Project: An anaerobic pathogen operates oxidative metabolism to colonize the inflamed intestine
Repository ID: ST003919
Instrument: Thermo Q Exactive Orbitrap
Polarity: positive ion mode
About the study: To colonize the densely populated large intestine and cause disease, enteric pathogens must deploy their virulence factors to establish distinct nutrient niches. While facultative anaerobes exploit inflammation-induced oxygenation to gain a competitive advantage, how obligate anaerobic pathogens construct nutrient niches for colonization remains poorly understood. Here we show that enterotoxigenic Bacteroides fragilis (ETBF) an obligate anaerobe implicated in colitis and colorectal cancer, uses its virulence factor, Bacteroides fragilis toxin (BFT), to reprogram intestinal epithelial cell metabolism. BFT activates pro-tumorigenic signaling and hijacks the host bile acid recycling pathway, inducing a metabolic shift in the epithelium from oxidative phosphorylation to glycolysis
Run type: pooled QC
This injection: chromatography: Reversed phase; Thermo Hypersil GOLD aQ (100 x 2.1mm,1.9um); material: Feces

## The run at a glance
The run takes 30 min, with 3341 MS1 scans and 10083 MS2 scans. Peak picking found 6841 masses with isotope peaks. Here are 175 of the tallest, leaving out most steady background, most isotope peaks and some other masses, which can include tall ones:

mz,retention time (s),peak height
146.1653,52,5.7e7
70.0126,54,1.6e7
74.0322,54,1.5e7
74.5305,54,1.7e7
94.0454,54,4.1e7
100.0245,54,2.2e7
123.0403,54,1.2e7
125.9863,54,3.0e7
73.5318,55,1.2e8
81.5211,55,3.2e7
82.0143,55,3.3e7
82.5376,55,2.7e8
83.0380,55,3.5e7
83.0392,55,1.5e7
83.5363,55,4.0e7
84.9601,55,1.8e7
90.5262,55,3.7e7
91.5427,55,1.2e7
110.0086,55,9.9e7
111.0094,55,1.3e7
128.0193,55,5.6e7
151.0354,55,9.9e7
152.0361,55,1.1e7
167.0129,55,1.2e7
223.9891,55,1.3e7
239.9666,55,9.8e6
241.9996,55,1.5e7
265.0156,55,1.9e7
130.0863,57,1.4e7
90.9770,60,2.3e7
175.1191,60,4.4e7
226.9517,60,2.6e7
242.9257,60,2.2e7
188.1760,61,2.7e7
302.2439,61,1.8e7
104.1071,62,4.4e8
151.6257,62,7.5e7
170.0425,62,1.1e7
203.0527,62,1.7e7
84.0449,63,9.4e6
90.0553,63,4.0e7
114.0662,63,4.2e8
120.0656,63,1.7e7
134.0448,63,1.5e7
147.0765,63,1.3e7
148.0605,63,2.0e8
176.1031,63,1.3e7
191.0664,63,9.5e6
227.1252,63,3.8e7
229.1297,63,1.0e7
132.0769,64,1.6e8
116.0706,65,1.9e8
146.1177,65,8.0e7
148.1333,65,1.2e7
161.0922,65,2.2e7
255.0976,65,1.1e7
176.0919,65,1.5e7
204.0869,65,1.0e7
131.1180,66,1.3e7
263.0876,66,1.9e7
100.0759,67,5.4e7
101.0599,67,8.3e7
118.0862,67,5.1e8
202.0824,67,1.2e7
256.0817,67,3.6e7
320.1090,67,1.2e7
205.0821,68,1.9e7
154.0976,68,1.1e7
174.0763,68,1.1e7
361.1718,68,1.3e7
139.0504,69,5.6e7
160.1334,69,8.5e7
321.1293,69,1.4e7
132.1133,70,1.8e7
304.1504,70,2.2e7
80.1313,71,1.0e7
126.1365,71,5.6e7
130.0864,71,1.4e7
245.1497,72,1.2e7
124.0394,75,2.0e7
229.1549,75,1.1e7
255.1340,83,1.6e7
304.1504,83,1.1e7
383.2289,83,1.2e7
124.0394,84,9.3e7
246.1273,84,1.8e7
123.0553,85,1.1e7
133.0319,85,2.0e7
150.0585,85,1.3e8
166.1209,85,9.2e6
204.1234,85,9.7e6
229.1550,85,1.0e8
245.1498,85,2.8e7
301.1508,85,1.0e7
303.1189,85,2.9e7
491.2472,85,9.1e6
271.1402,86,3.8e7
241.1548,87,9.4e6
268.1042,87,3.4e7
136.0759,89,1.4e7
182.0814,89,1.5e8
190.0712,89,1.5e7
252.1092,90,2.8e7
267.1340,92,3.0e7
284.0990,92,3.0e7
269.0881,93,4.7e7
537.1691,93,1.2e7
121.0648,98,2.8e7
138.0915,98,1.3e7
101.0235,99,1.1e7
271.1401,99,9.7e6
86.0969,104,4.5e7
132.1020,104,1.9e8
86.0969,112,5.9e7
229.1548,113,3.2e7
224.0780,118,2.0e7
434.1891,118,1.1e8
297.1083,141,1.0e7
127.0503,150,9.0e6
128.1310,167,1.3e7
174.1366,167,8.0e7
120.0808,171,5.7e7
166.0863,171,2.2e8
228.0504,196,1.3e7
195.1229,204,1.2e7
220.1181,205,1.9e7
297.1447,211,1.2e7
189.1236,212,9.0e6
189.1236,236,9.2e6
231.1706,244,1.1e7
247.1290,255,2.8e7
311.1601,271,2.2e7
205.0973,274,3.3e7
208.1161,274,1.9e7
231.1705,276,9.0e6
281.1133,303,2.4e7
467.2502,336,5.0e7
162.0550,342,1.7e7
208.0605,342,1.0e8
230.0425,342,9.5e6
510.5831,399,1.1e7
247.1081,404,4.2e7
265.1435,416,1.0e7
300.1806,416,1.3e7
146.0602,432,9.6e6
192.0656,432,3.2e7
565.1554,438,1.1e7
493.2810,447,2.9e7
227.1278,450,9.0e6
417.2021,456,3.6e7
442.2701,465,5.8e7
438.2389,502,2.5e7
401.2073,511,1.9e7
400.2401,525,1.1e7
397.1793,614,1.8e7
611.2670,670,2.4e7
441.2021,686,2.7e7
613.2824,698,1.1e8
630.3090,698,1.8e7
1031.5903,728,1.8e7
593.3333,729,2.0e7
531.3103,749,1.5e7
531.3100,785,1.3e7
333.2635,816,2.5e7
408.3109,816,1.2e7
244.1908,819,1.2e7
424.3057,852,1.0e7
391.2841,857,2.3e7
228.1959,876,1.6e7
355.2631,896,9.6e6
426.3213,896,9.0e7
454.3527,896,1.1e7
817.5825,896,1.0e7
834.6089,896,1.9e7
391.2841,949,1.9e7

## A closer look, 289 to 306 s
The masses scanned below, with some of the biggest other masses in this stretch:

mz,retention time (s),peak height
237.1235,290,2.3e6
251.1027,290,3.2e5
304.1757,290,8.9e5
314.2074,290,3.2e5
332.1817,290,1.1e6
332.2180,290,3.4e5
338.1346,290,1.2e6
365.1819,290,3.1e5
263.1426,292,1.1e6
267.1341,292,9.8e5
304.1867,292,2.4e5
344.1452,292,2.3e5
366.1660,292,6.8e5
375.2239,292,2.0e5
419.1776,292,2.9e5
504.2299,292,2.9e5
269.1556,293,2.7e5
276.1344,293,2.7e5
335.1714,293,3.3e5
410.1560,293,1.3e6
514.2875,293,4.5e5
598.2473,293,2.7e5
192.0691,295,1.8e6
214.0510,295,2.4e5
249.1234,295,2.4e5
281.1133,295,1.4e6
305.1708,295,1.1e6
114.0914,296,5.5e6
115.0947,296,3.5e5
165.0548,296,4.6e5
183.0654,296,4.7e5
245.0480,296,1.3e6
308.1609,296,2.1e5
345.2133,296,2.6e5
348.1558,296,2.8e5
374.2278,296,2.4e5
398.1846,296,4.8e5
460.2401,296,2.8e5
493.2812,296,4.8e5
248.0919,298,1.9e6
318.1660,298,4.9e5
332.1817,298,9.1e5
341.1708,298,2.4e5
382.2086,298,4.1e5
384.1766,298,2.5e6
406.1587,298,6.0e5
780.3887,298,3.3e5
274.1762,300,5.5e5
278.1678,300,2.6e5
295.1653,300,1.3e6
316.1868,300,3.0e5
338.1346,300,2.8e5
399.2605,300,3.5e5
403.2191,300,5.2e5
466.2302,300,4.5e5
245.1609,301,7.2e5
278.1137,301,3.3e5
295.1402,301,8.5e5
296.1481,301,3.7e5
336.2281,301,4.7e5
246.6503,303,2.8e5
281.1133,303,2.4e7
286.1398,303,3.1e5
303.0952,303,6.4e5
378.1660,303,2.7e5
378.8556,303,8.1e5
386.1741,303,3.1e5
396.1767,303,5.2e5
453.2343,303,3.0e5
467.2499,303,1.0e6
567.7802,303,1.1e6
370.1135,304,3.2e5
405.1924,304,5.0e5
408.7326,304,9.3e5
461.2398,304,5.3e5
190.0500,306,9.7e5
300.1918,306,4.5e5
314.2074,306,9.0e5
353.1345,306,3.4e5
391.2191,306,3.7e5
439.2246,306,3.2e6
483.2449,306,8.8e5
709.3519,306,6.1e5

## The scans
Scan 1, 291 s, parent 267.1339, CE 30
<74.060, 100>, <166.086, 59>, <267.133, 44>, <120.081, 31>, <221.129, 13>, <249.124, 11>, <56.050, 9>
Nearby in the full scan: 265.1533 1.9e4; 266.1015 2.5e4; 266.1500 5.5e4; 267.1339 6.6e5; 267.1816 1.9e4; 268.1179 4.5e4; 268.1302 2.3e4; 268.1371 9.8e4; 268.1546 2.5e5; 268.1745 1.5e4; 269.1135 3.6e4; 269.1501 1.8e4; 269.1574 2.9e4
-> Neutral formula C13H18N2O4 ([M+H]+); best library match H-Thr-Phe-OH, SMILES CC(O)C(N)C(=O)NC(Cc1ccccc1)C(=O)O. A positional isomer or stereoisomer could give the same spectrum. Class: Organic acids and derivatives / Carboxylic acids and derivatives.
Annotated peaks: 267.133 C13H19N2O4+ (precursor); 249.124 C13H17N2O3+; 221.129 C12H17N2O2+; 166.086 C9H12NO2+ (*NC(Cc1ccccc1)C(=O)O); 120.081 C8H10N+ phenylalanine immonium; 74.060 C3H8NO+; 56.050 C3H6N+

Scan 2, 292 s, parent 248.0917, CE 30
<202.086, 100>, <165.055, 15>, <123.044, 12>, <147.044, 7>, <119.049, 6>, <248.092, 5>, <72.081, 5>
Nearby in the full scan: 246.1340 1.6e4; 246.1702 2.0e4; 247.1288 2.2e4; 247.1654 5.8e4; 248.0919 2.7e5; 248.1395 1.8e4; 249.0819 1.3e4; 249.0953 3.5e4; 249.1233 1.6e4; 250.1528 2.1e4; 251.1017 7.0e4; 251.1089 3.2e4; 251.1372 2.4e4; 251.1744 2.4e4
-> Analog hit: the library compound | O=C(O)C(Cc1ccc(O)cc1)Nc1ccc(O)cc1 | [M+H]+ | delta -26.0157 | -C2H2. Ion C13H14NO4+, neutral C13H13NO4. The formula is firmer than the structure.
Annotated peaks: 248.092 C13H14NO4+ (precursor); 202.086 C12H12NO2+; 165.055 C9H9O3+; 147.044 C9H7O2+; 123.044 C7H7O2+; 119.049 C8H7O+

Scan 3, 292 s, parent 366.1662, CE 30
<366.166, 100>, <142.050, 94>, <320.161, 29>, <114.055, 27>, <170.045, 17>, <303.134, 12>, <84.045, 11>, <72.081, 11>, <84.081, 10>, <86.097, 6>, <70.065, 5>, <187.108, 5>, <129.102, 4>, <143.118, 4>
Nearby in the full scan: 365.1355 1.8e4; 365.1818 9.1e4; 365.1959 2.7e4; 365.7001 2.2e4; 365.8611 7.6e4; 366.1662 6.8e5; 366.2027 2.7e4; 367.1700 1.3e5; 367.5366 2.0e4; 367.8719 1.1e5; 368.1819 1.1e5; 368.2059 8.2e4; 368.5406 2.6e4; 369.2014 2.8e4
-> The ion is C17H24N3O6+. Another ion of the same compound would help confirm this. Confidence 0.92.
Annotated peaks: 366.166 C17H24N3O6+ (precursor); 320.161 C16H22N3O4+; 303.134 C16H19N2O4+; 187.108 C8H15N2O3+; 170.045 C7H8NO4+; 143.118 C7H15N2O+; 142.050 C6H8NO3+; 129.102 C6H13N2O+; 114.055 C5H8NO2+; 86.097 C5H12N+; 84.081 C5H10N+; 84.045 C4H6NO+; 72.081 C4H10N+; 70.065 C4H8N+

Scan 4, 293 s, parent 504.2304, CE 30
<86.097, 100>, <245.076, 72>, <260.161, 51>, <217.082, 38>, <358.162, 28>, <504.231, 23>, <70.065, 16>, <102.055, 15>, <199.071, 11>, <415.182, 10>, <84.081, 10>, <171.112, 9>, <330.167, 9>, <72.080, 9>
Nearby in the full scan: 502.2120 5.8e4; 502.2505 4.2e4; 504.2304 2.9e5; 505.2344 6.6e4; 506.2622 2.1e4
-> C20H34N5O10+; most likely C20H33N5O10 as [M+H]+. No structure assigned. Confidence 0.99. Likely class: Polypeptides.
Annotated peaks: 504.231 C20H34N5O10+ (precursor); 415.182 C17H27N4O8+; 358.162 C15H24N3O7+; 330.167 C14H24N3O6+; 260.161 C11H22N3O4+; 245.076 C9H13N2O6+; 217.082 C8H13N2O5+; 199.071 C8H11N2O4+; 171.112 C8H15N2O2+; 102.055 C4H8NO2+; 86.097 C5H12N+; 84.081 C5H10N+; 72.080 C4H10N+; 70.065 C4H8N+

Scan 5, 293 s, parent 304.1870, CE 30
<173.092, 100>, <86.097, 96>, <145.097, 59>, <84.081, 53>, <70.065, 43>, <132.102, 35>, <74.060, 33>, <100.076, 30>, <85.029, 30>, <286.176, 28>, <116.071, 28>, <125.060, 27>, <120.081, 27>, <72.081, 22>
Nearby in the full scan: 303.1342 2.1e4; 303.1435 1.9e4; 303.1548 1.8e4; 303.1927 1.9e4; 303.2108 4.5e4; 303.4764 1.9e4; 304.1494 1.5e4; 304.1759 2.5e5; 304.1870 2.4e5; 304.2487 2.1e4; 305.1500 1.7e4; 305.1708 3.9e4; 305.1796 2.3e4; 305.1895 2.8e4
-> C13H26N3O5+; most likely C13H25N3O5 as [M+H]+. No structure assigned. Confidence 0.94. Likely class: Polypeptides.
Structure candidates for C13H25N3O5 [M+H]+, most likely first: Thr-Ala-Ile, CCC(C)C(NC(=O)C(C)NC(=O)C(N)C(C)O)C(=O)O, p=26%; Thr-Ala-Leu, CC(C)CC(NC(=O)C(C)NC(=O)C(N)C(C)O)C(=O)O, p=9%; not listed, p=65%
Annotated peaks: 286.176 C13H24N3O4+; 173.092 C7H13N2O3+; 145.097 C6H13N2O2+; 132.102 C6H14NO2+; 125.060 C7H9O2+; 120.081 C8H10N+; 116.071 C5H10NO2+; 100.076 C5H10NO+; 86.097 C5H12N+; 85.029 C4H5O2+; 84.081 C5H10N+; 74.060 C3H8NO+; 72.081 C4H10N+; 70.065 C4H8N+

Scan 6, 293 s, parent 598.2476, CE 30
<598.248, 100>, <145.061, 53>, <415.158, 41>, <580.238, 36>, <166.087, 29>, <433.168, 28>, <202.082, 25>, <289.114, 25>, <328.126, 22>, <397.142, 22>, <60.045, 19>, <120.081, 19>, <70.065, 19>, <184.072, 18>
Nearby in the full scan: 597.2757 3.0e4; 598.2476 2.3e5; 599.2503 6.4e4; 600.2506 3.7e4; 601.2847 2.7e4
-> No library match. No confident formula. Mass differences fit H2O to 580.238. Small ions: 166.087 C9H12NO2+, 145.061 C5H9N2O3+, 120.081 C8H10N+, 70.065 C4H8N+, 60.045 C2H6NO+. Possible markers: 120.081 (phenylalanine immonium), 70.065 (proline immonium).

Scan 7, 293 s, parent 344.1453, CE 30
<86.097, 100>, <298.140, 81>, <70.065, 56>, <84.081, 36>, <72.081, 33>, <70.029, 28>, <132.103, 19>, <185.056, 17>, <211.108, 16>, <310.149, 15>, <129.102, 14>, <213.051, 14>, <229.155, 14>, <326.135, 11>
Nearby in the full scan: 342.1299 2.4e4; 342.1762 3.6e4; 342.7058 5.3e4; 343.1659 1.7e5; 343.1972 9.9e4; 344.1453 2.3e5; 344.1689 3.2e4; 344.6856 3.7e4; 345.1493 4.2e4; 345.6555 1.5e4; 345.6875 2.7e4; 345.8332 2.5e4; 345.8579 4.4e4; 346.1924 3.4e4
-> The ion is C14H22N3O7+. Another ion of the same compound would help confirm this. Confidence 0.97.
Annotated peaks: 326.135 C14H20N3O6+; 298.140 C13H20N3O5+; 229.155 C11H21N2O3+; 213.051 C8H9N2O5+; 211.108 C10H15N2O3+; 185.056 C7H9N2O4+; 132.103 C6H14NO2+; 129.102 C6H13N2O+; 86.097 C5H12N+; 84.081 C5H10N+; 72.081 C4H10N+; 70.065 C4H8N+; 70.029 C3H4NO+

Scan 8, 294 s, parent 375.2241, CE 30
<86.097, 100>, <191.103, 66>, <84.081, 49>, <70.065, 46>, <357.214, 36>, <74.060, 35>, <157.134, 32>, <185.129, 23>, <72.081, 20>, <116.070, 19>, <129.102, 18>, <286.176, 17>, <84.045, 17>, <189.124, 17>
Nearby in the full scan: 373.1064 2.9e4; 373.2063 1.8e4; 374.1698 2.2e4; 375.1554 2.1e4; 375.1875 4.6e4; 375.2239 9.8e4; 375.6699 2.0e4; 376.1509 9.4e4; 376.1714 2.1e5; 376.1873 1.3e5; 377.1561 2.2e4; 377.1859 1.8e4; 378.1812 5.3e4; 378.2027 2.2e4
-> C16H31N4O6+; most likely C16H30N4O6 as [M+H]+. No structure assigned. Confidence 0.97.
Annotated peaks: 357.214 C16H29N4O5+; 286.176 C13H24N3O4+; 191.103 C7H15N2O4+; 189.124 C8H17N2O3+; 185.129 C9H17N2O2+; 157.134 C8H17N2O+; 129.102 C6H13N2O+; 116.070 C5H10NO2+; 86.097 C5H12N+; 84.081 C5H10N+; 84.045 C4H6NO+; 74.060 C3H8NO+; 72.081 C4H10N+; 70.065 C4H8N+

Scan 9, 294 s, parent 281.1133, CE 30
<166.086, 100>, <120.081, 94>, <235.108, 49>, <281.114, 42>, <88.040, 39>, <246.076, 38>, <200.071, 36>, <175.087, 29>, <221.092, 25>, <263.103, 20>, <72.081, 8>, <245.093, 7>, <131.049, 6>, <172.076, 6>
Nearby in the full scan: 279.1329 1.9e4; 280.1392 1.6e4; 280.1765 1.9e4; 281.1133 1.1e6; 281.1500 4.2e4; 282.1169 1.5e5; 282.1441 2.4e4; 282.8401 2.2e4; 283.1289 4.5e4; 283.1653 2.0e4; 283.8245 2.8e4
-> C13H16N2O5, seen as [M+H]+. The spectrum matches Asp-Phe, c1ccccc1CC(NC(=O)C(N)CC(=O)O)C(=O)O (MSI level 2). No standard was run, so an isomer is possible. Class: Carboxylic acids and derivatives.
Annotated peaks: 281.114 C13H17N2O5+ (precursor); 263.103 C13H15N2O4+; 246.076 C13H12NO4+; 245.093 C13H13N2O3+; 235.108 C12H15N2O3+; 221.092 C11H13N2O3+ (*C(N)C(=O)NC(Cc1ccccc1)C(=O)O); 200.071 C12H10NO2+; 175.087 C10H11N2O+; 172.076 C11H10NO+; 166.086 C9H12NO2+ (*NC(Cc1ccccc1)C(=O)O); 131.049 C9H7O+; 120.081 C8H10N+ phenylalanine immonium; 88.040 C3H6NO2+

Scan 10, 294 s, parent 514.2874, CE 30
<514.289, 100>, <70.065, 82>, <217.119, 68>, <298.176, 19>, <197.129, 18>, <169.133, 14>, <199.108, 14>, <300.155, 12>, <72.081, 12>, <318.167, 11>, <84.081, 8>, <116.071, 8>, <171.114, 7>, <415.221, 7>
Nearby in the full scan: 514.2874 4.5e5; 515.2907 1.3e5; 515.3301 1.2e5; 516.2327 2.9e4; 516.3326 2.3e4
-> C23H40N5O8+; most likely C23H39N5O8 as [M+H]+. No structure assigned. Confidence 0.98. Likely class: Peptidomimetics.
Structure candidates for C23H39N5O8 [M+H]+, most likely first: CC(C)C(N)C(=O)N1CCCC1C(=O)NC(C(=O)N1CCCC1C(=O)NC(C(=O)O)C(C)O)C(C)O (in silico), p=19%; not listed, p=81%
Annotated peaks: 514.289 C23H40N5O8+ (precursor); 318.167 C13H24N3O6+; 300.155 C13H22N3O5+; 298.176 C14H24N3O4+; 217.119 C9H17N2O4+; 199.108 C9H15N2O3+; 197.129 C10H17N2O2+; 171.114 C8H15N2O2+; 169.133 C9H17N2O+; 116.071 C5H10NO2+; 84.081 C5H10N+; 72.081 C4H10N+; 70.065 C4H8N+

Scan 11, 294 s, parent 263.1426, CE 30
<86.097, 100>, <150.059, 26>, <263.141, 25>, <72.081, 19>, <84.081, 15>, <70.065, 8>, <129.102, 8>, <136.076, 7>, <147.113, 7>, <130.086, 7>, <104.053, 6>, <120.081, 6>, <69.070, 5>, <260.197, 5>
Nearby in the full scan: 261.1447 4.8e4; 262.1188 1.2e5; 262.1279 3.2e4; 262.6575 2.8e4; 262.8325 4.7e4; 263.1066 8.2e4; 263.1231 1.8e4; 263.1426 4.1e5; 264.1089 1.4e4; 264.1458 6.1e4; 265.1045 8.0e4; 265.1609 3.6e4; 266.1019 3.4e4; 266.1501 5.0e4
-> [M+H]+ of C11H22N2O3S; probably Leu-met, CSCCC(NC(=O)C(N)CC(C)C)C(=O)O or a near isomer. Confidence 0.72. Likely class: Carboxylic acids and derivatives.
Structure candidates for C11H22N2O3S [M+H]+, most likely first: Leu-met, CSCCC(NC(=O)C(N)CC(C)C)C(=O)O, p=12%; H-Ile-Met-OH, CCC(C)C(N)C(=O)NC(CCSC)C(=O)O, p=10%; not listed, p=78%
Annotated peaks: 263.141 C11H23N2O3S+ (precursor); 150.059 C5H12NO2S+; 147.113 C6H15N2O2+; 136.076 C8H10NO+; 130.086 C6H12NO2+; 129.102 C6H13N2O+; 120.081 C8H10N+; 104.053 C4H10NS+; 86.097 C5H12N+; 84.081 C5H10N+; 72.081 C4H10N+; 70.065 C4H8N+; 69.070 C5H9+

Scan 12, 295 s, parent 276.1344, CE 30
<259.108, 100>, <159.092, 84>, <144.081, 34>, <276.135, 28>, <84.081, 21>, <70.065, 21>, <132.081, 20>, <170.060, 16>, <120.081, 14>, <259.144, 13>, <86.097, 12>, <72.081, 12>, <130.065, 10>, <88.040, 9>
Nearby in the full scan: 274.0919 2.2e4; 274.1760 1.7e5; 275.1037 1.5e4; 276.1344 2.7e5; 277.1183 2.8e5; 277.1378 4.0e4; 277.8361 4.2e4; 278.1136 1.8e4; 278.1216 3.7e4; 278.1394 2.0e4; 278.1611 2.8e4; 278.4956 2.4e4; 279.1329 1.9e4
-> [M+H]+ of C14H17N3O3; a weak lead is tryptophylalanine, CC(NC(=O)C(N)Cc1c[nH]c2ccccc12)C(=O)O or something close to it. Confidence 0.62. Likely class: Carboxylic acids and derivatives.
Annotated peaks: 276.135 C14H18N3O3+ (precursor); 259.108 C14H15N2O3+; 170.060 C11H8NO+; 159.092 C10H11N2+; 144.081 C10H10N+; 132.081 C9H10N+; 130.065 C9H8N+; 120.081 C8H10N+; 88.040 C3H6NO2+; 86.097 C5H12N+; 84.081 C5H10N+; 72.081 C4H10N+; 70.065 C4H8N+

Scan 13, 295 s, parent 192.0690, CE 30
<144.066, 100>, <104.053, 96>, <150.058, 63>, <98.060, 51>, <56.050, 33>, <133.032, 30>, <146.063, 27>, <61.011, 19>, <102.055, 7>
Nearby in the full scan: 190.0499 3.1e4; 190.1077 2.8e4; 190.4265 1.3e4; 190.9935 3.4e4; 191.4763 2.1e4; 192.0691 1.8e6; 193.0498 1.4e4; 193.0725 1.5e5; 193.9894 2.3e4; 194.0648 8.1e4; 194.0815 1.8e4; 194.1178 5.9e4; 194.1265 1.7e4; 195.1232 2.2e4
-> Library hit: N-acetyl-dl-methionine; C7H13NO3S; [M+H]+; CSCCC(N=C(C)O)C(=O)O. The isomer CCCC(=O)NC(CS)C(=O)O fits about as well. (Organic acids and derivatives > Carboxylic acids and derivatives).
Annotated peaks: 150.058 C5H12NO2S+; 146.063 C6H12NOS+; 144.066 C6H10NO3+; 133.032 C5H9O2S+; 104.053 C4H10NS+; 102.055 C4H8NO2+; 98.060 C5H8NO+; 61.011 C2H5S+; 56.050 C3H6N+

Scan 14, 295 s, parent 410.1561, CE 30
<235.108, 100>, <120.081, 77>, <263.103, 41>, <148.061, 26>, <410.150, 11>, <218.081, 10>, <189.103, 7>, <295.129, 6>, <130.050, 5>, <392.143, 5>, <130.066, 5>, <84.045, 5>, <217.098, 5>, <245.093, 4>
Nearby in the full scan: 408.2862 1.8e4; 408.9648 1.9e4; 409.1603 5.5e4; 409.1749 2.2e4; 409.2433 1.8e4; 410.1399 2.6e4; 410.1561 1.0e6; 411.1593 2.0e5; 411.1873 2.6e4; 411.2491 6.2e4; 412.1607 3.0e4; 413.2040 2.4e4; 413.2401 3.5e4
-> [M+H]+ of C18H23N3O8; a weak lead is Asp-Phe-Glu, NC(CC(=O)O)C(=O)NC(Cc1ccccc1)C(=O)NC(CCC(=O)O)C(=O)O or something close to it. Confidence 0.61.
Annotated peaks: 295.129 C14H19N2O5+; 263.103 C13H15N2O4+; 245.093 C13H13N2O3+; 235.108 C12H15N2O3+; 218.081 C12H12NO3+; 217.098 C12H13N2O2+; 189.103 C11H13N2O+; 148.061 C5H10NO4+; 130.066 C9H8N+; 130.050 C5H8NO3+; 120.081 C8H10N+; 84.045 C4H6NO+

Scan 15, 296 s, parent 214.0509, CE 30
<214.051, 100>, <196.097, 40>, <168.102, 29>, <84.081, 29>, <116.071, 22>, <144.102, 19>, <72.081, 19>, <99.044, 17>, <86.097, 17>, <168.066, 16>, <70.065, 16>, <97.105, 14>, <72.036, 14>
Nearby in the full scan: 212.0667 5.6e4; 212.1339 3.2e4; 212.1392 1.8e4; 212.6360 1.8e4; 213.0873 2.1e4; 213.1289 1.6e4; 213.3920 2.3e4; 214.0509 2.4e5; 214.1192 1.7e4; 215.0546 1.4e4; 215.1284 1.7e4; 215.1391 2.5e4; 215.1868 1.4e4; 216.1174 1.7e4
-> Comes out with scan 13, and together they fit one molecule, C7H13NO3S, as [M+H]+ there and [M+Na]+ here. That would make the ion C7H13NNaO3S+.

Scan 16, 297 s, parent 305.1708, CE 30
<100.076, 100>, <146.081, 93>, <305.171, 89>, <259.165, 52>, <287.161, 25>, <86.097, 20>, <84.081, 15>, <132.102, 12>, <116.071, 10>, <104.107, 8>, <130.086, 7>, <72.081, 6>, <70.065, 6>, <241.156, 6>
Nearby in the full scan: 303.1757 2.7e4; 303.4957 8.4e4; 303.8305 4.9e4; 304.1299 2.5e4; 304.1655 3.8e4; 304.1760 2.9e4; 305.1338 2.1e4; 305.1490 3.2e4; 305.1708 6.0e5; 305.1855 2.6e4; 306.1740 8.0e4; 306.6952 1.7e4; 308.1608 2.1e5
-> C13H25N2O6+; most likely C13H24N2O6 as [M+H]+. No structure assigned. Confidence 0.98. Likely class: Carboxylic acids and derivatives.
Structure candidates for C13H24N2O6 [M+H]+, most likely first: CCC(C)C(NC(=O)C(NC(C)C(=O)O)C(C)O)C(=O)O (in silico), p=5%; CCC(C)C(NC(=O)C(C)NC(C(=O)O)C(C)O)C(=O)O (in silico), p=5%; not listed, p=90%
Annotated peaks: 305.171 C13H25N2O6+ (precursor); 287.161 C13H23N2O5+; 259.165 C12H23N2O4+; 146.081 C6H12NO3+; 132.102 C6H14NO2+; 130.086 C6H12NO2+; 116.071 C5H10NO2+; 104.107 C5H14NO+; 100.076 C5H10NO+; 86.097 C5H12N+; 84.081 C5H10N+; 72.081 C4H10N+; 70.065 C4H8N+

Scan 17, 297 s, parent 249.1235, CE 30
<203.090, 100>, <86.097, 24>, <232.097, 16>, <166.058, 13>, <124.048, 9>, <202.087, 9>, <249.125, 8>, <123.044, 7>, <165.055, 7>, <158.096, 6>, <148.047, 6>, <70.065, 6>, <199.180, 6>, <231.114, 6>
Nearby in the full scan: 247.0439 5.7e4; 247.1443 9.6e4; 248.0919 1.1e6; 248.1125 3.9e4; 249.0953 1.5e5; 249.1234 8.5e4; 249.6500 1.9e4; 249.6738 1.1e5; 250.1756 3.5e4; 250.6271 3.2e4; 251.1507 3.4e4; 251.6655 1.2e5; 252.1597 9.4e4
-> Ion formula probably C13H17N2O3+. Much of the strong signal is not assigned to this ion. The spectrum may be mixed.

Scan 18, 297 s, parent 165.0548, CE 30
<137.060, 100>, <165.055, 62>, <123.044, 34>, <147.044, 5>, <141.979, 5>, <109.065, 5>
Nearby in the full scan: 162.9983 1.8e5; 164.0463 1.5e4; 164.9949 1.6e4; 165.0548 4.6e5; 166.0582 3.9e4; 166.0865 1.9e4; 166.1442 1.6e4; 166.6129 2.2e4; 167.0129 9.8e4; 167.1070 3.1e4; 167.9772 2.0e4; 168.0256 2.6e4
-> Appears at about the same time as scan 2, which has this ion among its fragments, so it may be a piece broken off in the ion source. Without that clue: The ion is C9H9O3+. Confidence 1.00.
Annotated peaks: 165.055 C9H9O3+ (precursor); 147.044 C9H7O2+; 137.060 C8H9O2+; 123.044 C7H7O2+; 109.065 C7H9O+

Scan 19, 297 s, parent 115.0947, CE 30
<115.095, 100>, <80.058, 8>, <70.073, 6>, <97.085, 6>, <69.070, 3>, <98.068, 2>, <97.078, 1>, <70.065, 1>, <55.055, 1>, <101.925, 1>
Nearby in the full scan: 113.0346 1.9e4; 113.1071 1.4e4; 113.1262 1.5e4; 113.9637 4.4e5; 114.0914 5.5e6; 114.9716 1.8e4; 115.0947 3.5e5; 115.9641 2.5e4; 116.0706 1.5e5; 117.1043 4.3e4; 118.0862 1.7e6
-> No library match. No confident formula. Mass differences fit NH3 to 98.068, H2O to 97.085, H2O + NH3 to 80.058, CH3NO to 70.073.

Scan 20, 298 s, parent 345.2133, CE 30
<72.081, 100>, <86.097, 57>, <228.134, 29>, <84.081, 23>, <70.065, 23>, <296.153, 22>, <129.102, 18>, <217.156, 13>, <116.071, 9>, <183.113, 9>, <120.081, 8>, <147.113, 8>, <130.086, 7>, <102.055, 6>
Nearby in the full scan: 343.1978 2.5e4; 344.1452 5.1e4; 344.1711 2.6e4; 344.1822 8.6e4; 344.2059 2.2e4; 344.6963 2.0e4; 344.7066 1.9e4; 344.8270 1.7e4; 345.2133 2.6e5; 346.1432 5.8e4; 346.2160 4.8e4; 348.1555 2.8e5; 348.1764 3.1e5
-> C15H29N4O5+; most likely C15H28N4O5 as [M+H]+. No structure assigned. Confidence 0.98. Likely class: Polypeptides.
Annotated peaks: 228.134 C10H18N3O3+; 217.156 C10H21N2O3+; 183.113 C9H15N2O2+; 147.113 C6H15N2O2+; 130.086 C6H12NO2+; 129.102 C6H13N2O+; 120.081 C8H10N+; 116.071 C5H10NO2+; 102.055 C4H8NO2+; 86.097 C5H12N+; 84.081 C5H10N+; 72.081 C4H10N+; 70.065 C4H8N+

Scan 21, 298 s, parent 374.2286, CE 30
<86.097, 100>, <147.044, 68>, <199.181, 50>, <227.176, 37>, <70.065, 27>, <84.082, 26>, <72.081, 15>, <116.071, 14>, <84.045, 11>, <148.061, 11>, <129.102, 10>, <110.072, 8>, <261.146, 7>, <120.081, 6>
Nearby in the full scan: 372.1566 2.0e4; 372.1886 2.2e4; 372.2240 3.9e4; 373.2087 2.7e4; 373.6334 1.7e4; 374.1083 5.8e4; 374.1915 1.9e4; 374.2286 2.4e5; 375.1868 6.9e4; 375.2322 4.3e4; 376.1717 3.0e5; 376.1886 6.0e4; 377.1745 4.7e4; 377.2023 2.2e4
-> [M+H]+ of C17H31N3O6; a weak lead is Ile-Ile-Glu, CCC(C)C(N)C(=O)NC(C(=O)NC(CCC(=O)O)C(=O)O)C(C)CC or something close to it. Confidence 0.51.
Structure candidates for C17H31N3O6 [M+H]+, most likely first: Ile-Ile-Glu, CCC(C)C(N)C(=O)NC(C(=O)NC(CCC(=O)O)C(=O)O)C(C)CC, p=16%; Leu-Leu-Glu, CC(C)CC(N)C(=O)NC(CC(C)C)C(=O)NC(CCC(=O)O)C(=O)O, p=10%; Ile-Leu-Glu, CCC(C)C(N)C(=O)NC(CC(C)C)C(=O)NC(CCC(=O)O)C(=O)O, p=7%; Leu-Ile-Glu, CCC(C)C(NC(=O)C(N)CC(C)C)C(=O)NC(CCC(=O)O)C(=O)O, p=5%; not listed, p=62%
Annotated peaks: 261.146 C11H21N2O5+; 227.176 C12H23N2O2+; 199.181 C11H23N2O+; 148.061 C5H10NO4+; 147.044 C9H7O2+; 129.102 C6H13N2O+; 120.081 C8H10N+; 116.071 C5H10NO2+; 110.072 C5H8N3+; 86.097 C5H12N+; 84.082 C5H10N+; 84.045 C4H6NO+; 72.081 C4H10N+; 70.065 C4H8N+

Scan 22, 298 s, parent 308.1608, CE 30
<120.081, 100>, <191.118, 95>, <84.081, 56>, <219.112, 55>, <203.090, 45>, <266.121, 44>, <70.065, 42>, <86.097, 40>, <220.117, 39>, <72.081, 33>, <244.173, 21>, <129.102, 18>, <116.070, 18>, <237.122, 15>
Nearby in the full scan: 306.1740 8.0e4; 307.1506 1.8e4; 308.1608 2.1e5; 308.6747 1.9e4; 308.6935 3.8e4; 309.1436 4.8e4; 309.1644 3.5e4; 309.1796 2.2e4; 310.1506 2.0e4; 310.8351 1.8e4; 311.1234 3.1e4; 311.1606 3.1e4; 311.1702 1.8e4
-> Ion formula probably C15H22N3O4+. Confidence 0.58.
Structure candidates for C15H21N3O4 [M+H]+, most likely first: H-Ala-Phe-Ala-OH, CC(N)C(=O)NC(Cc1ccccc1)C(=O)NC(C)C(=O)O, p=38%; Phe-Ala-Ala, CC(NC(=O)C(C)NC(=O)C(N)Cc1ccccc1)C(=O)O, p=7%; not listed, p=55%
Annotated peaks: 219.112 C12H15N2O2+; 191.118 C11H15N2O+; 129.102 C6H13N2O+; 120.081 C8H10N+; 116.070 C5H10NO2+; 86.097 C5H12N+; 84.081 C5H10N+; 72.081 C4H10N+; 70.065 C4H8N+

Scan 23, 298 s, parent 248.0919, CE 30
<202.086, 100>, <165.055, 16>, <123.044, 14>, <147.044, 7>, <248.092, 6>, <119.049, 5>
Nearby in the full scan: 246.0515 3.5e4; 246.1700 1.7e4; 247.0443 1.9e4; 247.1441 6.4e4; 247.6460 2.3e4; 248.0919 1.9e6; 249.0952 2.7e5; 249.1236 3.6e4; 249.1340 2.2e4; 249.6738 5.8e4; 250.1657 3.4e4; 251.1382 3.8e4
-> C13H14NO4+; most likely C13H13NO4 as [M+H]+. No structure assigned. Confidence 0.92. Likely class: Carboxylic acids and derivatives.
Annotated peaks: 248.092 C13H14NO4+ (precursor); 202.086 C12H12NO2+; 165.055 C9H9O3+; 147.044 C9H7O2+; 123.044 C7H7O2+; 119.049 C8H7O+

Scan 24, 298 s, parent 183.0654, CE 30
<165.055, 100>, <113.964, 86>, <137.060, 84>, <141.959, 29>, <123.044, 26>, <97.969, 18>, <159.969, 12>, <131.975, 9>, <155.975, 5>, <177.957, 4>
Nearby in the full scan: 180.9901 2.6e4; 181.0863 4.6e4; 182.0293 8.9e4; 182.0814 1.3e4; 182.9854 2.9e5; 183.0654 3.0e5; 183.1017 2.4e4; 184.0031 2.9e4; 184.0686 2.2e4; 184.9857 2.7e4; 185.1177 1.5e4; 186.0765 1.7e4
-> C9H11O4+; most likely C9H10O4 as [M+H]+. No structure assigned. This scan alone may not settle the call. Confidence 0.90. The spectrum may be mixed.
Structure candidates for C9H10O4 [M+H]+, most likely first: 3,5-Dihydroxyphenylpropionoic acid, O=C(O)CCc1cc(O)cc(O)c1, p=26%; Dictyofuran A, Cc1cc2c(o1)CC(O)C(O)C2=O, p=4%; not listed, p=70%
Annotated peaks: 165.055 C9H9O3+; 137.060 C8H9O2+; 123.044 C7H7O2+

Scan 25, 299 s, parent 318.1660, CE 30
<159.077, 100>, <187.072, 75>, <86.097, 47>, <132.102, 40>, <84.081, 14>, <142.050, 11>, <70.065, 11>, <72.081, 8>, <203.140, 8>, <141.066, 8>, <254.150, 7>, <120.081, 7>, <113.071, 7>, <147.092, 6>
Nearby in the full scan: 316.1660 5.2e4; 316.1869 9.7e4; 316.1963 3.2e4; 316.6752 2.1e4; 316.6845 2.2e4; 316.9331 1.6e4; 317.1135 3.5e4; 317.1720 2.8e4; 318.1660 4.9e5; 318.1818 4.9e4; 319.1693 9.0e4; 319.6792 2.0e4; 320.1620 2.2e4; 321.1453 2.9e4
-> C13H24N3O6+; most likely C13H23N3O6 as [M+H]+. No structure assigned. Confidence 0.94.
Structure candidates for C13H23N3O6 [M+H]+, most likely first: Glu-Gly-Ile, CCC(C)C(NC(=O)CNC(=O)C(N)CCC(=O)O)C(=O)O, p=9%; Glu-Gly-Leu, CC(C)CC(NC(=O)CNC(=O)C(N)CCC(=O)O)C(=O)O, p=4%; Gly-Glu-Ile, CCC(C)C(NC(=O)C(CCC(=O)O)NC(=O)CN)C(=O)O, p=4%; Gly-Glu-Leu, CC(C)CC(NC(=O)C(CCC(=O)O)NC(=O)CN)C(=O)O, p=3%; not listed, p=80%
Annotated peaks: 254.150 C12H20N3O3+; 203.140 C9H19N2O3+; 187.072 C7H11N2O4+; 159.077 C6H11N2O3+; 147.092 C9H11N2+; 142.050 C6H8NO3+; 141.066 C6H9N2O2+; 132.102 C6H14NO2+; 120.081 C8H10N+; 113.071 C5H9N2O+; 86.097 C5H12N+; 84.081 C5H10N+; 72.081 C4H10N+; 70.065 C4H8N+

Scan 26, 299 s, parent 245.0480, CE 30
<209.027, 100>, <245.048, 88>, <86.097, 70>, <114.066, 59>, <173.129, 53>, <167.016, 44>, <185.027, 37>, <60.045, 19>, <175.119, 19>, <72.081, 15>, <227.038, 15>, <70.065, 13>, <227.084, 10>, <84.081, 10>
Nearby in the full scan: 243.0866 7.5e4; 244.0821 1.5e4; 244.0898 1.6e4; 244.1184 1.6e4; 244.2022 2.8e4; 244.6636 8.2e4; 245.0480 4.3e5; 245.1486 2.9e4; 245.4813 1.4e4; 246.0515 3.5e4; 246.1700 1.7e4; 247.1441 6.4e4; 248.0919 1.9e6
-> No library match. No confident formula. Mass differences fit H2O to 227.038, 2 H2O to 209.027, C2H4O2 to 185.027.

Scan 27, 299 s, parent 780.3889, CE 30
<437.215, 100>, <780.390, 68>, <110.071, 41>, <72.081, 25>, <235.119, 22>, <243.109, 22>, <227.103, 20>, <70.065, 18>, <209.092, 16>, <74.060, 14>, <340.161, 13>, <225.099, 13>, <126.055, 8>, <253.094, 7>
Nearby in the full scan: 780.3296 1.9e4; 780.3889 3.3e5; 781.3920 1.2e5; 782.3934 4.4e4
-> Ion formula probably C34H54N9O12+. Confidence 0.69.
Structure candidates for C34H53N9O12 [M+H]+, most likely first: CC(=O)NC(C(=O)NC(C(=O)NC(C(=O)N1CCCC1C(=O)N1CCCC1C(=O)NC(Cc1cnc[nH]1)C(=O)NC(CO)C(=O)O)C(C)C)C(C)O)C(C)O (in silico), p=16%; not listed, p=84%
Annotated peaks: 780.390 C34H54N9O12+ (precursor); 437.215 C19H29N6O6+; 243.109 C9H15N4O4+; 235.119 C11H15N4O2+; 227.103 C10H15N2O4+; 225.099 C9H13N4O3+; 209.092 C10H13N2O3+; 126.055 C6H8NO2+; 110.071 C5H8N3+; 74.060 C3H8NO+; 72.081 C4H10N+; 70.065 C4H8N+

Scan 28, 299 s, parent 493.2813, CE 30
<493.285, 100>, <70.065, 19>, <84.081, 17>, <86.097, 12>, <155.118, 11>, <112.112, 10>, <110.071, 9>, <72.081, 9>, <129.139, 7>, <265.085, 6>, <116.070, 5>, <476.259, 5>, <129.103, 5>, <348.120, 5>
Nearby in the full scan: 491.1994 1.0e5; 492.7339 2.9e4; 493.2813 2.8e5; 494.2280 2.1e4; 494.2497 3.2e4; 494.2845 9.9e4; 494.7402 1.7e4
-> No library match. Ranked ion formulas (unconfirmed): C28H37N4O4+ 0.30. Small ions: 155.118 C8H15N2O+, 129.139 C7H17N2+, 129.103 C6H13N2O+, 116.070 C5H10NO2+, 112.112 C7H14N+, 110.071 C5H8N3+, 86.097 C5H12N+, 84.081 C5H10N+, 72.081 C4H10N+, 70.065 C4H8N+. Possible markers: 110.071 (histidine immonium), 86.097 (leucine or isoleucine immonium), 84.081 (lysine or pipecolate immonium).

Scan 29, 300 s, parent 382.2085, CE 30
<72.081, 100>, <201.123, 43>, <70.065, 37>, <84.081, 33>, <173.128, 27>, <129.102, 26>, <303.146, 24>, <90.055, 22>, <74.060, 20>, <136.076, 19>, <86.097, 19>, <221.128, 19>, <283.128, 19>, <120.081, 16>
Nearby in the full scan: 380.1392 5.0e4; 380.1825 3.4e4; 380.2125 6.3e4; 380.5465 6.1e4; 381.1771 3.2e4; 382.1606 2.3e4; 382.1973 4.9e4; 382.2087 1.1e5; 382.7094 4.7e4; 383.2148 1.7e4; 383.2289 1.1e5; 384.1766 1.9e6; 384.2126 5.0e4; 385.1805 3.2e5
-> Ion formula probably C17H28N5O5+. Another ion of the same compound would help confirm this. Confidence 0.89. The spectrum may be mixed.
Annotated peaks: 303.146 C15H19N4O3+; 283.128 C13H19N2O5+; 221.128 C12H17N2O2+; 201.123 C9H17N2O3+; 173.128 C8H17N2O2+; 136.076 C8H10NO+; 129.102 C6H13N2O+; 120.081 C8H10N+; 90.055 C3H8NO2+; 86.097 C5H12N+; 84.081 C5H10N+; 74.060 C3H8NO+; 72.081 C4H10N+; 70.065 C4H8N+

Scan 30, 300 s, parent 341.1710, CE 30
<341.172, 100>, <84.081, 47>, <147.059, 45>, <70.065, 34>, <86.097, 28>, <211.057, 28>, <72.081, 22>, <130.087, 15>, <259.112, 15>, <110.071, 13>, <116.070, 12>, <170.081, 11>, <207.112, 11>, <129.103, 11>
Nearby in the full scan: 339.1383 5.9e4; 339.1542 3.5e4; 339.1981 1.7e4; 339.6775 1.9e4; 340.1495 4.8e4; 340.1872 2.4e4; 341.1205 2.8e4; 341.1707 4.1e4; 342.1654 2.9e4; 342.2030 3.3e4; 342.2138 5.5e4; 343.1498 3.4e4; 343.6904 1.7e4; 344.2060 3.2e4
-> The ion is C16H25N2O6+. Another ion of the same compound would help confirm this. Confidence 0.90.
Annotated peaks: 341.172 C16H25N2O6+ (precursor); 207.112 C11H15N2O2+; 170.081 C8H12NO3+; 130.087 C6H12NO2+; 129.103 C6H13N2O+; 116.070 C5H10NO2+; 86.097 C5H12N+; 84.081 C5H10N+; 72.081 C4H10N+; 70.065 C4H8N+

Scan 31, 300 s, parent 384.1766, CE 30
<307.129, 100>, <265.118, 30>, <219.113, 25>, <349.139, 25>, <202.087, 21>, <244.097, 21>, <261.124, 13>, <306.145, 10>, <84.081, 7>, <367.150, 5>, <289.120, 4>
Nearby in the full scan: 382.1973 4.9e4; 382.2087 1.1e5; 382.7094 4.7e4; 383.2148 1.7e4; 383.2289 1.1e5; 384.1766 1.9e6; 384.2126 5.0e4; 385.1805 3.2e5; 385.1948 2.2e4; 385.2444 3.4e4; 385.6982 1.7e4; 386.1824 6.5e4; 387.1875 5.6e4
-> The ion is C17H26N3O7+. Confidence 0.94. Likely class: Carboxylic acids and derivatives.
Annotated peaks: 367.150 C17H23N2O7+; 349.139 C17H21N2O6+; 307.129 C15H19N2O5+; 306.145 C15H20N3O4+; 289.120 C15H17N2O4+; 265.118 C13H17N2O4+; 261.124 C14H17N2O3+; 244.097 C14H14NO3+; 219.113 C12H15N2O2+; 202.087 C12H12NO2+; 84.081 C5H10N+

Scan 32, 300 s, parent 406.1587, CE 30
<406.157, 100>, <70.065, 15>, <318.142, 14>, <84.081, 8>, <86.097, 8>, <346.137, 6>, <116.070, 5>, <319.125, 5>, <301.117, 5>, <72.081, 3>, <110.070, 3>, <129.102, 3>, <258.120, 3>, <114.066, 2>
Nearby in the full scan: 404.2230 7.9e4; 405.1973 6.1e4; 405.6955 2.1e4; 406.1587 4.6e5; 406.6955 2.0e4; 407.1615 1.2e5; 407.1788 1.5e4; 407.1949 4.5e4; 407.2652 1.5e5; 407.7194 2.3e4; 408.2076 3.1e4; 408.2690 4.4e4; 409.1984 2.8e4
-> The ion is C17H25N3NaO7+. Confidence 0.92. Likely class: Carboxylic acids and derivatives. Another ion of the same compound would help confirm this.
Annotated peaks: 406.157 C17H25N3NaO7+ (precursor); 346.137 C15H21N3NaO5+; 318.142 C13H22N2O7+•; 301.117 C14H18N2NaO4+; 129.102 C6H13N2O+; 116.070 C5H10NO2+; 114.066 C4H8N3O+; 86.097 C5H12N+; 84.081 C5H10N+; 72.081 C4H10N+; 70.065 C4H8N+

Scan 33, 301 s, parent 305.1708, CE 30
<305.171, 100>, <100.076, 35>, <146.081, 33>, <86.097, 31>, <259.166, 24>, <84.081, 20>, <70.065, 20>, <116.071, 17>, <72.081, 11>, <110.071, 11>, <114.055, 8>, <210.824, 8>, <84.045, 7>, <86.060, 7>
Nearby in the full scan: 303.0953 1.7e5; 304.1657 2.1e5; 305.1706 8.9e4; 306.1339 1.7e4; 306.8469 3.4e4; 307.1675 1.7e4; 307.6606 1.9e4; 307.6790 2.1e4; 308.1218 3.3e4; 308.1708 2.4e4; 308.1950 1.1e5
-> C13H25N2O6+; most likely C13H24N2O6 as [M+H]+. No structure assigned. Confidence 0.93. Likely class: Carboxylic acids and derivatives.
Structure candidates for C13H24N2O6 [M+H]+, most likely first: CCC(C)C(NC(=O)C(NC(C)C(=O)O)C(C)O)C(=O)O (in silico), p=5%; CCC(C)C(NC(=O)C(C)NC(C(=O)O)C(C)O)C(=O)O (in silico), p=5%; not listed, p=90%
Annotated peaks: 305.171 C13H25N2O6+ (precursor); 259.166 C12H23N2O4+; 146.081 C6H12NO3+; 116.071 C5H10NO2+; 114.055 C5H8NO2+; 100.076 C5H10NO+; 86.097 C5H12N+; 86.060 C4H8NO+; 84.081 C5H10N+; 84.045 C4H6NO+; 72.081 C4H10N+; 70.065 C4H8N+

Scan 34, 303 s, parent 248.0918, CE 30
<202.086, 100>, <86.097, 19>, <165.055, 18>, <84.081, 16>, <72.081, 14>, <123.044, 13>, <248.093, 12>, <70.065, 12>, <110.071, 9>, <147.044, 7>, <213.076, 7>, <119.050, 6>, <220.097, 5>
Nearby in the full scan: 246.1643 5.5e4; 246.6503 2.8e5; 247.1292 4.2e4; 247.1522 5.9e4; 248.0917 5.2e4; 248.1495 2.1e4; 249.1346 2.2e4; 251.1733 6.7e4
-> C13H14NO4+; most likely C13H13NO4 as [M+H]+. No structure assigned. Confidence 0.83.
Structure candidates for C13H13NO4 [M+H]+, most likely first: 2-(but-2-ynoylamino)-3-(4-hydroxyphenyl)propanoic acid, CC#CC(=O)NC(Cc1ccc(O)cc1)C(=O)O, p=40%; not listed, p=60%
Annotated peaks: 248.093 C13H14NO4+ (precursor); 220.097 C12H14NO3+; 202.086 C12H12NO2+; 165.055 C9H9O3+; 147.044 C9H7O2+; 123.044 C7H7O2+; 119.050 C8H7O+; 84.081 C5H10N+; 70.065 C4H8N+

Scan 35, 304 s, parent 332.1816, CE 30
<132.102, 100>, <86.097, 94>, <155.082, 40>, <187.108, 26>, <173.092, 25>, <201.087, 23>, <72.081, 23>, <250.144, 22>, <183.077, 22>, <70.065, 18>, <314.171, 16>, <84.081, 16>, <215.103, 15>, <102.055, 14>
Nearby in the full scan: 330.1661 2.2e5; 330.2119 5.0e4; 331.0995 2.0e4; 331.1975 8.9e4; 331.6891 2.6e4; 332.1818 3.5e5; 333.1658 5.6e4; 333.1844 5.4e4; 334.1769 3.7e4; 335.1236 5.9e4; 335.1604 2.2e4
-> C14H26N3O6+; most likely C14H25N3O6 as [M+H]+. No structure assigned. Confidence 0.97.
Annotated peaks: 314.171 C14H24N3O5+; 215.103 C9H15N2O4+; 201.087 C8H13N2O4+; 187.108 C8H15N2O3+; 183.077 C8H11N2O3+; 173.092 C7H13N2O3+; 155.082 C7H11N2O2+; 132.102 C6H14NO2+; 102.055 C4H8NO2+; 86.097 C5H12N+; 84.081 C5H10N+; 72.081 C4H10N+; 70.065 C4H8N+

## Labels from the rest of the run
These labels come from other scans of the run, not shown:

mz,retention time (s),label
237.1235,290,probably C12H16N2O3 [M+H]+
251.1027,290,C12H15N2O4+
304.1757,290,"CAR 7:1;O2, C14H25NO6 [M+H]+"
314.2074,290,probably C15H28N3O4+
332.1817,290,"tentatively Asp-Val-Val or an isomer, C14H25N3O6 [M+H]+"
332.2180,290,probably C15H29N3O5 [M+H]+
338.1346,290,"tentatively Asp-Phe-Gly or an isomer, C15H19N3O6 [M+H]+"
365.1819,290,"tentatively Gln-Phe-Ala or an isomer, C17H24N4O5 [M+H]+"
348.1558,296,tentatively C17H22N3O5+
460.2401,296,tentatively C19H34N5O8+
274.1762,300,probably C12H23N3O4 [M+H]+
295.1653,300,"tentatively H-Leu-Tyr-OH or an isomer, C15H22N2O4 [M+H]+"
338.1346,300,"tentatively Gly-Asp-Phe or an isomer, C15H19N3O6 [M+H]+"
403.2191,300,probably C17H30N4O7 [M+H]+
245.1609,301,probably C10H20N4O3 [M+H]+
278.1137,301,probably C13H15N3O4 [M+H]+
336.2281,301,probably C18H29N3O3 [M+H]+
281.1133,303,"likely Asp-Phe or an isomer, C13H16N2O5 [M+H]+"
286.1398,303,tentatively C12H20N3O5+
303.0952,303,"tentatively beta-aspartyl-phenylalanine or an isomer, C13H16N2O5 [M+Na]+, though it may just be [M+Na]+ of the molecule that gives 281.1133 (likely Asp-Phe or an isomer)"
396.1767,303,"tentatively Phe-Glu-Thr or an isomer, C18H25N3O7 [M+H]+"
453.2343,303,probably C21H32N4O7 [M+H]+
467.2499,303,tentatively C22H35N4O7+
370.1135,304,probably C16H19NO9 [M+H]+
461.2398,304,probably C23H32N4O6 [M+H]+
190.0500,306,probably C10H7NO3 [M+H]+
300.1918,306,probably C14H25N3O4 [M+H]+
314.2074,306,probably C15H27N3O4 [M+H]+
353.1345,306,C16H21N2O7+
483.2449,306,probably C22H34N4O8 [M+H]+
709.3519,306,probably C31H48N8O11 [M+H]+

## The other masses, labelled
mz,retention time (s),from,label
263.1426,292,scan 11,"likely Leu-met or an isomer, C11H22N2O3S [M+H]+"
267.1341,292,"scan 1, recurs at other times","putatively H-Thr-Phe-OH, C13H18N2O4 [M+H]+ (perhaps background, or a peak's tail)"
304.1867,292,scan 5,probably C13H25N3O5 [M+H]+
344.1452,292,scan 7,probably C14H22N3O7+
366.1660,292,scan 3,probably C17H24N3O6+
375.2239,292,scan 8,probably C16H30N4O6 [M+H]+
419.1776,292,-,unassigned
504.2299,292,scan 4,probably C20H33N5O10 [M+H]+
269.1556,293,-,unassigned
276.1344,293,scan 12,"tentatively tryptophylalanine or an isomer, C14H17N3O3 [M+H]+"
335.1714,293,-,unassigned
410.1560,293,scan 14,"tentatively Asp-Phe-Glu or an isomer, C18H23N3O8 [M+H]+"
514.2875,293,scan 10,probably C23H39N5O8 [M+H]+
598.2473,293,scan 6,unassigned
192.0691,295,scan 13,"putatively N-acetyl-dl-methionine or an isomer, C7H13NO3S [M+H]+"
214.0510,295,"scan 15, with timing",probably [M+Na]+ of the molecule that gives 192.0691 (putatively N-acetyl-dl-methionine or an isomer)
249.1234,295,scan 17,tentatively C13H17N2O3+ (the spectrum may be mixed)
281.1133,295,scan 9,"putatively Asp-Phe, C13H16N2O5 [M+H]+"
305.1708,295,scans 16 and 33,probably C13H24N2O6 [M+H]+
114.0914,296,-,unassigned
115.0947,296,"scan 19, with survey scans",probably an isotope peak of 114.0914
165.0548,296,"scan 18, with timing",probably [M+H-H2O]+ of the molecule that gives 183.0654 (C9H10O4)
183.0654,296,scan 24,probably C9H10O4 [M+H]+ (the spectrum may be mixed)
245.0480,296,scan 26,unassigned
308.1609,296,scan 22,tentatively C15H22N3O4+
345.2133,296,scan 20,probably C15H28N4O5 [M+H]+
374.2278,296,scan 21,"tentatively Ile-Ile-Glu or an isomer, C17H31N3O6 [M+H]+"
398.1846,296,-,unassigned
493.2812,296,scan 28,unassigned
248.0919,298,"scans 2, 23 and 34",probably C13H13NO4 [M+H]+
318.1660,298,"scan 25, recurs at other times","probably C13H23N3O6 [M+H]+ (perhaps background, or a peak's tail)"
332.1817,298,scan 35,probably C14H25N3O6 [M+H]+
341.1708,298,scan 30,probably C16H25N2O6+
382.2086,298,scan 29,tentatively C17H28N5O5+ (the spectrum may be mixed)
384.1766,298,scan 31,C17H26N3O7+
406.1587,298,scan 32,probably C17H25N3NaO7+
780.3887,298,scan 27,tentatively C34H54N9O12+
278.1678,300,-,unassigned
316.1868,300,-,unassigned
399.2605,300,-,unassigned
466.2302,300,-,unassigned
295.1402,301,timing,probably [M+NH4]+ of the molecule that gives 278.1137 (C13H15N3O4)
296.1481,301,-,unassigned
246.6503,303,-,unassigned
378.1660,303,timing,probably [M+H-H2O]+ of the molecule that gives 396.1767 (tentatively Phe-Glu-Thr or an isomer)
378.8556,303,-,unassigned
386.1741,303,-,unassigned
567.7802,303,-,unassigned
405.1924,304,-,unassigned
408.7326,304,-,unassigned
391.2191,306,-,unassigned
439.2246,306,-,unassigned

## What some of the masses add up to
- At 295 s, 2 masses probably come from one molecule, putatively N-acetyl-dl-methionine or an isomer (C7H13NO3S): 192.0691 [M+H]+ and 214.0510 [M+Na]+.
- At 296 s, 2 masses probably come from one molecule, C9H10O4: 183.0654 [M+H]+ and 165.0548 [M+H-H2O]+.
- At 301 s, 2 masses probably come from one molecule, C13H15N3O4: 278.1137 [M+H]+ and 295.1402 [M+NH4]+.
- At 303 s, 2 masses probably come from one molecule, tentatively Phe-Glu-Thr or an isomer (C18H25N3O7): 396.1767 [M+H]+ and 378.1660 [M+H-H2O]+.